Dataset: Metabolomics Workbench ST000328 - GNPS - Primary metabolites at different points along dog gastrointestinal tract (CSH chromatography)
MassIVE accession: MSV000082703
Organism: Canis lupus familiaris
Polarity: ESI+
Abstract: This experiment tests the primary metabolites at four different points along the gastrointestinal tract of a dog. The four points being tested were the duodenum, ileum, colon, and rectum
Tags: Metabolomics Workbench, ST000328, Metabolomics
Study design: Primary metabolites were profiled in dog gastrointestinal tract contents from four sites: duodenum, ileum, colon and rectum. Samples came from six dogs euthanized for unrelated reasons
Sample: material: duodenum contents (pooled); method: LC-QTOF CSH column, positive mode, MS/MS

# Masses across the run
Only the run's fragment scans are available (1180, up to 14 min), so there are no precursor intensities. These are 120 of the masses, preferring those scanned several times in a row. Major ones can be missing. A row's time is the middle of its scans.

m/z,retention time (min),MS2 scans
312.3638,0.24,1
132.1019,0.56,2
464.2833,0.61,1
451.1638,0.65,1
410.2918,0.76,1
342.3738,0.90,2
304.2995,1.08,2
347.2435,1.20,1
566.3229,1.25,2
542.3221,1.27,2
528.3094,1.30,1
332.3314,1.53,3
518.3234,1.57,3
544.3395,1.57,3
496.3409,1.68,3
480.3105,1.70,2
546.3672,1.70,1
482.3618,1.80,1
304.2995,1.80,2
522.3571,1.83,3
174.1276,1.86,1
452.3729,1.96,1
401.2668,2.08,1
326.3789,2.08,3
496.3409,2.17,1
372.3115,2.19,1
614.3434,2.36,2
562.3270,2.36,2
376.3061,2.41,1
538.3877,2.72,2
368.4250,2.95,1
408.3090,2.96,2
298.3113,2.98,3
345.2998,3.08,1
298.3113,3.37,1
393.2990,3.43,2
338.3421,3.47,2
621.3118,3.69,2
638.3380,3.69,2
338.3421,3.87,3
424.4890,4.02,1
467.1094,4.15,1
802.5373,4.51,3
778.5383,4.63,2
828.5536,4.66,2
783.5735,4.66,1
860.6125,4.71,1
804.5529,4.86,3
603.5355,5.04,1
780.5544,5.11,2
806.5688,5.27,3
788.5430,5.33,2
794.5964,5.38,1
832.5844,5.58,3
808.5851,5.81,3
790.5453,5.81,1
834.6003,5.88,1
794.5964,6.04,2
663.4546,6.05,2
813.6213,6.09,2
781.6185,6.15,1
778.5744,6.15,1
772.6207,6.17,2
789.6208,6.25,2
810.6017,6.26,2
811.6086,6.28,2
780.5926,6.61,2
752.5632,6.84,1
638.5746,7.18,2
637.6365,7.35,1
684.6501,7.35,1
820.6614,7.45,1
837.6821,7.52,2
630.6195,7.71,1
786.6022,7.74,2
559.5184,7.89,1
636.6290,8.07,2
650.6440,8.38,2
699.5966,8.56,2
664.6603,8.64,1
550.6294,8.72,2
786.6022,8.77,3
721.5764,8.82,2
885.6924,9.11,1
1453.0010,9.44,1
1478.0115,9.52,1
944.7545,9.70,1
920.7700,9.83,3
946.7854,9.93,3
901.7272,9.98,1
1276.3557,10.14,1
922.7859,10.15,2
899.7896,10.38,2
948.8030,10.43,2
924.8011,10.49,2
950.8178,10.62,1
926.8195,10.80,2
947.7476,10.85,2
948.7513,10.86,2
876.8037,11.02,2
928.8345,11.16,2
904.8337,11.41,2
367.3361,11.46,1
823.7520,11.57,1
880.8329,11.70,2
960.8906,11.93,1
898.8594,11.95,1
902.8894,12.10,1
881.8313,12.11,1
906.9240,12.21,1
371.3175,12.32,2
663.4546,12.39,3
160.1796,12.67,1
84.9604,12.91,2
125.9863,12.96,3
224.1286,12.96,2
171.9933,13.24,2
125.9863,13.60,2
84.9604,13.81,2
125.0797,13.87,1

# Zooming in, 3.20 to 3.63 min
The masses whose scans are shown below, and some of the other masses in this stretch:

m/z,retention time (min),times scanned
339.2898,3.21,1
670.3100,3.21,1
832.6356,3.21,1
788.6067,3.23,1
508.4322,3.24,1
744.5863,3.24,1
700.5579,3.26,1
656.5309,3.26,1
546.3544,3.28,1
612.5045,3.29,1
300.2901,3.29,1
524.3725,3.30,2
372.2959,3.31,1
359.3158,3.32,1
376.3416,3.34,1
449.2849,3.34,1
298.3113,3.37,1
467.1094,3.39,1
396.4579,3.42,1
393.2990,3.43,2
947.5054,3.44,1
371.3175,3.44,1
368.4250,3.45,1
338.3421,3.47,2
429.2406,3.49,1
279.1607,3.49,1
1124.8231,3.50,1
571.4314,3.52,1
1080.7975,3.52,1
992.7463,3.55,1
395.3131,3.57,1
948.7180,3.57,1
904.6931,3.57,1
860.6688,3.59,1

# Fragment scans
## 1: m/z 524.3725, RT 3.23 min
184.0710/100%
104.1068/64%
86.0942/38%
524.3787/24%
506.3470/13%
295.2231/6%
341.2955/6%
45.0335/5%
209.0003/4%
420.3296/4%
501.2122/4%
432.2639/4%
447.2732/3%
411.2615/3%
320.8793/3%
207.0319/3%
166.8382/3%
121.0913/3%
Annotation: Composition C26H55NO7P+; not identified further. A better scan would help confirm this.

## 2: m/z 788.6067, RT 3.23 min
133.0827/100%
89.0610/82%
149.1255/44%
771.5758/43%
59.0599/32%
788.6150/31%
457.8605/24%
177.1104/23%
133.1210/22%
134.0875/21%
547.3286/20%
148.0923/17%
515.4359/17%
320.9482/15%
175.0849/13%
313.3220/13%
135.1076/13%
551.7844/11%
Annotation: Mass differences fit NH3 to 771.5758. Low-mass fragments fit 59.0599 C2H7N2+.

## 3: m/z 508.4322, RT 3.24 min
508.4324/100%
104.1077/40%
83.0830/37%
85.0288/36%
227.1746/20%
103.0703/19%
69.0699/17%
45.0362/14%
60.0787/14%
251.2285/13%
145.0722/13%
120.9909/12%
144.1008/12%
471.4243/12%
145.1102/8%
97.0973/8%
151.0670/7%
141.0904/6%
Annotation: Low-mass fragments fit 104.1077 C5H14NO+, 85.0288 C4H5O2+, 69.0699 C5H9+. Often a marker: 104.1077 (choline); isomers are possible.

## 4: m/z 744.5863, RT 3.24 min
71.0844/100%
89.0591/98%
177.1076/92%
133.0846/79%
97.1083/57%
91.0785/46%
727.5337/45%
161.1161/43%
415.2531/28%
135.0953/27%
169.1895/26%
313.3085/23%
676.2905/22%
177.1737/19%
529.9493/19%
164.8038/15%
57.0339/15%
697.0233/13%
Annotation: Fragment formulas: 415.2531 C18H39O10+, 89.0591 C4H9O2+. Ion formula probably C38H82NO12+.

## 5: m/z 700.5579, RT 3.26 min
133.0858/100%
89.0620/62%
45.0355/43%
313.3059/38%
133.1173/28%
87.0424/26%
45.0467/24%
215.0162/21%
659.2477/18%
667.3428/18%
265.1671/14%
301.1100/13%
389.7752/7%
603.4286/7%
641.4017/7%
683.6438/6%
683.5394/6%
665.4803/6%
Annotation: [M+NH4]+ of C36H74O11; a weak lead is CCCCCCCCCCCCCCCCOCCOCCOCCOCCOCCOCCOCCOCCOCCOCCO or something close to it. Some main peaks are unassigned, so the spectrum may be mixed.

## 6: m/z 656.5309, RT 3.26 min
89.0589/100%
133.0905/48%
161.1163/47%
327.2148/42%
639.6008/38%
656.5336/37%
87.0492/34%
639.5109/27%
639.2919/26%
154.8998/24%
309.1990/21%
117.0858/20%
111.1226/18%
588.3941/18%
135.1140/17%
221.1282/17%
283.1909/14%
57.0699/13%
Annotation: Fragments: 327.2148 C18H31O5+, 283.1909 C16H27O4+, 57.0699 C4H9+. [M+NH4]+ of C34H70O10; a weak lead is CCCCCCCCCCCCCCCCOCCOCCOCCOCCOCCOCCOCCOCCOCCO or something close to it. Some main peaks are unassigned, so the spectrum may be mixed.

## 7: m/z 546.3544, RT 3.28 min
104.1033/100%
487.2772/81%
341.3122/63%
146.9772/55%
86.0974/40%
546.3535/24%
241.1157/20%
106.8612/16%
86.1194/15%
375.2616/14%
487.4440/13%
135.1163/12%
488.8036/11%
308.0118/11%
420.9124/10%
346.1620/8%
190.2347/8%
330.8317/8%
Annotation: Fragments: 487.2772 C23H45NaO7P+, 135.1163 C10H15+, 86.0974 C5H12N+. Composition C26H54NNaO7P+; not identified further.

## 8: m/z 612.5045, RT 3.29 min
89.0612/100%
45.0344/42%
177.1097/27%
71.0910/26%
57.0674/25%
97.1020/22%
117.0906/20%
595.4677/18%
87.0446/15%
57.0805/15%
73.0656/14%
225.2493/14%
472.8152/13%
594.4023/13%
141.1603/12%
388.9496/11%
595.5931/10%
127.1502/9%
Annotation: Fragments: 117.0906 C6H13O2+, 97.1020 C7H13+, 87.0446 C4H7O2+, 45.0344 C2H5O+. Ion formula probably C32H70NO9+. Some main peaks are unassigned, so the spectrum may be mixed.

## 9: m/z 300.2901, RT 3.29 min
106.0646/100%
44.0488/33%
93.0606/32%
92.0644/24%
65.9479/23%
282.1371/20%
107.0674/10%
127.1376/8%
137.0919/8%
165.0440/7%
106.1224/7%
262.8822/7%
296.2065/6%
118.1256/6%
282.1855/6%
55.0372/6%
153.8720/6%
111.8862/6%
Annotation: Composition C18H38NO2+; not identified further.

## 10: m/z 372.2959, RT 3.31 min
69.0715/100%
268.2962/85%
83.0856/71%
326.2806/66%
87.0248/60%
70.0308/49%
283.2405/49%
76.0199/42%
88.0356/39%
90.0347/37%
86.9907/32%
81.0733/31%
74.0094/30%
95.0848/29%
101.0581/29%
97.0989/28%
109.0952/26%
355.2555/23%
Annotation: Low-mass fragments fit 95.0848 C7H11+, 90.0347 C6H4N+, 83.0856 C6H11+.

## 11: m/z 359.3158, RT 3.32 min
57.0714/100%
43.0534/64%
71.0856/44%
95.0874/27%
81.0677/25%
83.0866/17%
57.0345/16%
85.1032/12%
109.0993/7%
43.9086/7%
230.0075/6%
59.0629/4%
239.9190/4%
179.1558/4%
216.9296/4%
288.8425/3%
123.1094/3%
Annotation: Composition C21H43O4+; not identified further. A better scan would help confirm this. Some main peaks are unassigned, so the spectrum may be mixed.

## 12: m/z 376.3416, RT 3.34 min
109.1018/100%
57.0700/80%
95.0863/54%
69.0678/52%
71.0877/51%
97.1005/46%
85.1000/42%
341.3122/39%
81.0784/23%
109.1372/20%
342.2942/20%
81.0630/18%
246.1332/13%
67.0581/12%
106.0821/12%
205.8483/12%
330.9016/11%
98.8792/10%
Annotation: Low-mass fragments fit 109.1018 C8H13+, 97.1005 C7H13+, 95.0863 C7H11+, 57.0700 C4H9+. Candidate ion formulas, none certain: C21H46NO4+, score 0.24. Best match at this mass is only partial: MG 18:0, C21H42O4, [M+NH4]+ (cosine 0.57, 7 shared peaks).

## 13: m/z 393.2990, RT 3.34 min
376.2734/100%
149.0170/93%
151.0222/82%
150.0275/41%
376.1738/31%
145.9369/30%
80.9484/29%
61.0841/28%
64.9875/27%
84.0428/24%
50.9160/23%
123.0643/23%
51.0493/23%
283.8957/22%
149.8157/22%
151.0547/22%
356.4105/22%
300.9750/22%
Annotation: Ion formula probably C22H42NaO4+. Another ion of the same compound would help confirm this. Some main peaks are unassigned, so the spectrum may be mixed.

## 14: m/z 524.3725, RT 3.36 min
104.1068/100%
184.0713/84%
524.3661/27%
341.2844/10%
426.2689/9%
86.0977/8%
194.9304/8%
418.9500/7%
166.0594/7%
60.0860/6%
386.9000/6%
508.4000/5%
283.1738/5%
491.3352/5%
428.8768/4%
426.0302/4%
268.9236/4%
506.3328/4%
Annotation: Assigned product ions: 341.2844 C24H37O+, 104.1068 C5H14NO+. Composition C26H55NO7P+; not identified further. Likely class: Glycerophospholipids.

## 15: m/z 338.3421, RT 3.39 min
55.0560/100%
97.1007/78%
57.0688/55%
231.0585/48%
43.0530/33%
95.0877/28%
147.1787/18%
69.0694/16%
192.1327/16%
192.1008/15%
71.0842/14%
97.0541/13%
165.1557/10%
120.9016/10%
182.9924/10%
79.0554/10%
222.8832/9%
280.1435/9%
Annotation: Ion formula probably C22H44NO+. A better scan would help confirm this. Some main peaks are unassigned, so the spectrum may be mixed.

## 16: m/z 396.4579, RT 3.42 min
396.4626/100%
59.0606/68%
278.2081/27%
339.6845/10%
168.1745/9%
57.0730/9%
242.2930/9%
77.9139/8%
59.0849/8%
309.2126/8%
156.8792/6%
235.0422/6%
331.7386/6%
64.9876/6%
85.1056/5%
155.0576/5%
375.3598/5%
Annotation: Low-mass fragments fit 168.1745 C11H22N+, 59.0849 C4H11+, 59.0606 C2H7N2+.

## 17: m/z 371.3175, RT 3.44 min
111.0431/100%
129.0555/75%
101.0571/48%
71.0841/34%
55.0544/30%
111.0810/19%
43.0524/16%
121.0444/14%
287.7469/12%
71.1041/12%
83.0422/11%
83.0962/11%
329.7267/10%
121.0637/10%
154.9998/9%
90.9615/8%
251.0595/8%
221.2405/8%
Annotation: Assigned product ions: 129.0555 C6H9O3+, 111.0810 C7H11O+, 55.0544 C4H7+. Composition C22H43O4+; not identified further.

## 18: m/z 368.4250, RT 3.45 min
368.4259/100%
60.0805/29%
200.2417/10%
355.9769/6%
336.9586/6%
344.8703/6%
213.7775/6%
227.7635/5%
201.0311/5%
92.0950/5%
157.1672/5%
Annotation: Ion formula probably C25H54N+.

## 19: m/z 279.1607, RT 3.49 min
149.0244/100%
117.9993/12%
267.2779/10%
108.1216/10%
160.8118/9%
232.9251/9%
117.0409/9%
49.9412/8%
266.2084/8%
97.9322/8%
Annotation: Composition C16H23O4+; not identified further. A better scan would help confirm this.

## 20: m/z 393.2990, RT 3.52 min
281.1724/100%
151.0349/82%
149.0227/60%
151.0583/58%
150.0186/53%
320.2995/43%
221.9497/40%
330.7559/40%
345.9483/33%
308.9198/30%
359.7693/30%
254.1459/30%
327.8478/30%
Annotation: [M+Na]+ of C22H42O4; a weak lead is Di(2-ethylhexyl) adipate, CCCCC(CC)COC(=O)CCCCC(=O)OCC(CC)CCCC or something close to it.

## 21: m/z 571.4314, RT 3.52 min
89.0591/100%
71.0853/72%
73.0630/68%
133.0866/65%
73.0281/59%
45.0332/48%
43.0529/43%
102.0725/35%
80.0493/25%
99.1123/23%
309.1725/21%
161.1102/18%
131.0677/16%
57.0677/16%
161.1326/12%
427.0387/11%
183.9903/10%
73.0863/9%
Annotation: Low-mass fragments fit 133.0866 C6H13O3+, 89.0591 C4H9O2+, 73.0281 C3H5O2+, 71.0853 C5H11+, 45.0332 C2H5O+. Often a marker: 133.0866 (polyethylene glycol unit), 89.0591 (polyethylene glycol unit); isomers are possible.

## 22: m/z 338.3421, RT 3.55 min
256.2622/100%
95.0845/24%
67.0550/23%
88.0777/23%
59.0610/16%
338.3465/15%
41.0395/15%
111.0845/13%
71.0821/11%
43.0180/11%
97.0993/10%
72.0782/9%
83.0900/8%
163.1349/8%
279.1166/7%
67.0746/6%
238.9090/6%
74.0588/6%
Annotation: Peaks explained: 256.2622 C16H34NO+, 67.0550 C5H7+, 43.0180 C2H3O+, 41.0395 C3H5+. Ion C22H44NO+, likely [M+H]+ of C22H43NO; structure open.

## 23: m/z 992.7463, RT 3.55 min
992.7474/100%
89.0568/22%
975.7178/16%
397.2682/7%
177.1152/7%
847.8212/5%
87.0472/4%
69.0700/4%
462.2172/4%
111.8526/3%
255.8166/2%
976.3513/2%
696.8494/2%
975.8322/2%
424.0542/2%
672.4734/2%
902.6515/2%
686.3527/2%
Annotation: Mass differences fit NH3 to 975.7178. Low-mass fragments fit 69.0700 C5H9+.

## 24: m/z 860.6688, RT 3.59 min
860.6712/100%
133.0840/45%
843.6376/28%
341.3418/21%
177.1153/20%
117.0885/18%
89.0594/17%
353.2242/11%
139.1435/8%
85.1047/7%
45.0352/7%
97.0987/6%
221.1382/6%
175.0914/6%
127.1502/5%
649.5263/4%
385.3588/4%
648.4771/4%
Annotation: Mass differences fit NH3 to 843.6376. Fragment formulas: 843.6376 C44H91O14+, 341.3418 C22H45O2+, 89.0594 C4H9O2+. Ion formula probably C44H94NO14+.

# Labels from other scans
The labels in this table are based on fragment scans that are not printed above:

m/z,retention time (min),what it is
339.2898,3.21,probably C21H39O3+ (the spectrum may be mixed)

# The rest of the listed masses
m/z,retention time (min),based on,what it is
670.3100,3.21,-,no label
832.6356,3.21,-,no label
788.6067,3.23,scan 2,no label
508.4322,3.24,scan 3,no label
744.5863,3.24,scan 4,tentatively C38H82NO12+
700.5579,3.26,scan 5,"tentatively CCCCCCCCCCCCCCCCOCCOCCOCCOCCOCCOCCOCCOCCOCCOCCO or an isomer, C36H74O11 [M+NH4]+ (the spectrum may be mixed), usually a lab contaminant"
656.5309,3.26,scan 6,"tentatively CCCCCCCCCCCCCCCCOCCOCCOCCOCCOCCOCCOCCOCCOCCO or an isomer, C34H70O10 [M+NH4]+ (the spectrum may be mixed), usually a lab contaminant"
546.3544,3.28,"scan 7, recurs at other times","probably C26H54NNaO7P+ (perhaps background, or a peak's tail)"
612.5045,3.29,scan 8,tentatively C32H70NO9+ (the spectrum may be mixed)
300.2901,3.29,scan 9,probably C18H38NO2+
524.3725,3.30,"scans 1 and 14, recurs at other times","probably C26H55NO7P+ (perhaps background, or a peak's tail)"
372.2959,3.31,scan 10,no label
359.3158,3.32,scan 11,probably C21H43O4+ (the spectrum may be mixed)
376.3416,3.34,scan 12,no label
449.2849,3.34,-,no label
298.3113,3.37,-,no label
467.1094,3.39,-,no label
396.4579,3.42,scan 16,no label
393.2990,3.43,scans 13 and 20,"tentatively Di(2-ethylhexyl) adipate or an isomer, C22H42O4 [M+Na]+, usually a lab contaminant"
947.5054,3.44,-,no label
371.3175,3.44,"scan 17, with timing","probably [M+H]+ of the molecule that gives 393.2990 (tentatively Di(2-ethylhexyl) adipate or an isomer), usually a lab contaminant"
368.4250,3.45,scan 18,tentatively C25H54N+
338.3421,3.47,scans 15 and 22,probably C22H43NO [M+H]+
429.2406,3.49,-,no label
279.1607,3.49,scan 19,probably C16H23O4+
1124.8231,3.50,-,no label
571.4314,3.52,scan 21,no label
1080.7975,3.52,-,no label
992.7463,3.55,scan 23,no label
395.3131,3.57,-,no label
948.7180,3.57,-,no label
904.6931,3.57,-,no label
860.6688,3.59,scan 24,tentatively C44H94NO14+

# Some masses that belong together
- At 3.43 min, 2 masses probably come from one molecule, tentatively Di(2-ethylhexyl) adipate or an isomer (C22H42O4), usually a lab contaminant: 393.2990 [M+Na]+ and 371.3175 [M+H]+.